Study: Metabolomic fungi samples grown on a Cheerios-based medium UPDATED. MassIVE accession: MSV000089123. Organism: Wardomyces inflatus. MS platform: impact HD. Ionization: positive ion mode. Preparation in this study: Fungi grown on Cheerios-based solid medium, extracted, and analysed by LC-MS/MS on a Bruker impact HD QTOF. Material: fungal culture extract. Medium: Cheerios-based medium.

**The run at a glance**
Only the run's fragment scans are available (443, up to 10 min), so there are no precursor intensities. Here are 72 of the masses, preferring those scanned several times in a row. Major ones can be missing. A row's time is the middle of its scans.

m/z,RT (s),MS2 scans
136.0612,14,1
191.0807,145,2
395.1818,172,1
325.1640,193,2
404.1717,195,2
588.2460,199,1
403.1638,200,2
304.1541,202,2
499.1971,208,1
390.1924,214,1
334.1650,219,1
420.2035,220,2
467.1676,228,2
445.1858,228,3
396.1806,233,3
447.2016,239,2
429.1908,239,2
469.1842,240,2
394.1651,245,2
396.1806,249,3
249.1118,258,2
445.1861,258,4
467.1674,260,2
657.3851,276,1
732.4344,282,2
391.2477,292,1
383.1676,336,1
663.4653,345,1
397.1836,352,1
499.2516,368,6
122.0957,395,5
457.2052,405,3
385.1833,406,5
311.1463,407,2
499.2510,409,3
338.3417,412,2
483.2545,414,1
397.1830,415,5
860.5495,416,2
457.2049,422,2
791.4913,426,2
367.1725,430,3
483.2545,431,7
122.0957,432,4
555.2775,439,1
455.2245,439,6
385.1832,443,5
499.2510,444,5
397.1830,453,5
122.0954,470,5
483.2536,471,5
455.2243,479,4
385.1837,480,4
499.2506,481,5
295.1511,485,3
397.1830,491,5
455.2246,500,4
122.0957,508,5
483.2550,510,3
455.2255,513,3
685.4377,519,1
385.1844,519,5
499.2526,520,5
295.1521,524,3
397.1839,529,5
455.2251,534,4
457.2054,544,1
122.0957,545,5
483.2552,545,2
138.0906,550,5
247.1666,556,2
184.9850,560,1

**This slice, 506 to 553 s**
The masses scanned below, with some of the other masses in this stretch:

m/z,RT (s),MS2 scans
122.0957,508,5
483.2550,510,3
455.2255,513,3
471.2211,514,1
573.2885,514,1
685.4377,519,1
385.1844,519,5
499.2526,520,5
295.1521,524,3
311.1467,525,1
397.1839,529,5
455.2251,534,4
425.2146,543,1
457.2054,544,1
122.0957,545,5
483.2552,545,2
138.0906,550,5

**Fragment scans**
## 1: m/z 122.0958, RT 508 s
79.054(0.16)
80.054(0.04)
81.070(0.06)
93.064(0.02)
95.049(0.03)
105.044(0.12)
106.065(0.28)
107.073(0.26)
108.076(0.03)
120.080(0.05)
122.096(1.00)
Peaks explained: 106.065 C7H8N+, 81.070 C6H9+, 79.054 C6H7+. The ion is C8H12N+. (p = 0.92)

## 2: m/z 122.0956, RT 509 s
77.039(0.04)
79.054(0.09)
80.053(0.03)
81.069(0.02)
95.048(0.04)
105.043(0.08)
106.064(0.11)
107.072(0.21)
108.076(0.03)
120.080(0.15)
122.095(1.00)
Fragment formulas: 106.064 C7H8N+, 79.054 C6H7+, 77.039 C6H5+. The ion is C8H12N+. (p = 0.92)

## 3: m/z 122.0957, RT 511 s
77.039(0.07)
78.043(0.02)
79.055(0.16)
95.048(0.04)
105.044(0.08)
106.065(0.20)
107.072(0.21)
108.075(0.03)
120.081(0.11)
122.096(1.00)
Fragments: 106.065 C7H8N+, 79.055 C6H7+, 77.039 C6H5+. The ion is C8H12N+. (p = 0.92)

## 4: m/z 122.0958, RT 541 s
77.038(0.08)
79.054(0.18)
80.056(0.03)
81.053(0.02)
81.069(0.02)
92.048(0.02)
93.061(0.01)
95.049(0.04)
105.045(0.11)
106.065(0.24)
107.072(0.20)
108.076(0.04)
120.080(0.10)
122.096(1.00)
Peaks explained: 106.065 C7H8N+, 81.069 C6H9+, 79.054 C6H7+, 77.038 C6H5+. The ion is C8H12N+. (p = 0.92)

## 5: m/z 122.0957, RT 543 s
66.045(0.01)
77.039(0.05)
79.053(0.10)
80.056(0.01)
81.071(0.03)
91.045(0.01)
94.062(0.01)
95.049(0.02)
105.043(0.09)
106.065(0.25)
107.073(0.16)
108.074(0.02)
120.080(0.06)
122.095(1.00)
The ion is C8H12N+. (p = 0.92)

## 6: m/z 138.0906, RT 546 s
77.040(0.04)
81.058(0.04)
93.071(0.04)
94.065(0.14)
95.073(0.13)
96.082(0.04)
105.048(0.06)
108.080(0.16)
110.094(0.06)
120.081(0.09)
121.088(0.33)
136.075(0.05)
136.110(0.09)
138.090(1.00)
Fragments: 108.080 C7H10N+, 94.065 C6H8N+. C8H12NO+; most likely C8H11NO as [M+H]+. No structure assigned. (p = 0.91)

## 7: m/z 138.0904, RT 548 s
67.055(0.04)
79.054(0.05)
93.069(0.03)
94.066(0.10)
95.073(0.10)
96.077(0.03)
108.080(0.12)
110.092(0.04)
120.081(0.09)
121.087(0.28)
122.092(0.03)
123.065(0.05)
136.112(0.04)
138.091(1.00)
Assigned product ions: 120.081 C8H10N+, 108.080 C7H10N+, 94.066 C6H8N+, 79.054 C6H7+. C8H12NO+; most likely C8H11NO as [M+H]+. No structure assigned. (p = 0.91)

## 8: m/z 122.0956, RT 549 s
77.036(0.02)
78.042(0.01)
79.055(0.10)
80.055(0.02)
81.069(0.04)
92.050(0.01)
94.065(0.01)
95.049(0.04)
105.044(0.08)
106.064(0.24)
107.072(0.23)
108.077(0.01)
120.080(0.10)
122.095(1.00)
Assigned product ions: 106.064 C7H8N+, 94.065 C6H8N+, 92.050 C6H6N+, 81.069 C6H9+, 79.055 C6H7+. The ion is C8H12N+. (p = 0.92)

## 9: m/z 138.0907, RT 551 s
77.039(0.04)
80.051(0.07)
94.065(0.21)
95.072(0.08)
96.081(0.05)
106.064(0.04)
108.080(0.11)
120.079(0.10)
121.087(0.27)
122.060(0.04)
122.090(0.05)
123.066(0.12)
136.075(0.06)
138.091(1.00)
Assigned product ions: 108.080 C7H10N+, 96.081 C6H10N+, 94.065 C6H8N+. C8H12NO+; most likely C8H11NO as [M+H]+. No structure assigned. (p = 0.90)

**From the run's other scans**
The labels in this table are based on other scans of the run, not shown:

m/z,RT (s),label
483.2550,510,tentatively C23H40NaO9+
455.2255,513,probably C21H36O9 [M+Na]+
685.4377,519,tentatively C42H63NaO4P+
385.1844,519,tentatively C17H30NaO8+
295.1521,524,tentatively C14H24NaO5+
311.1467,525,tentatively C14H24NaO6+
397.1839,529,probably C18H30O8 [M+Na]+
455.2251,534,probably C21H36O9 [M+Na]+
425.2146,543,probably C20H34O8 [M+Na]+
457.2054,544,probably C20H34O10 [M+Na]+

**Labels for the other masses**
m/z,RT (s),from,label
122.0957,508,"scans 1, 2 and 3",C8H12N+
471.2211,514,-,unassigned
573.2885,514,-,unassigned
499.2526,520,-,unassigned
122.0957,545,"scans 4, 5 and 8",C8H12N+
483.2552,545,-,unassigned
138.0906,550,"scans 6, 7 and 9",probably C8H11NO [M+H]+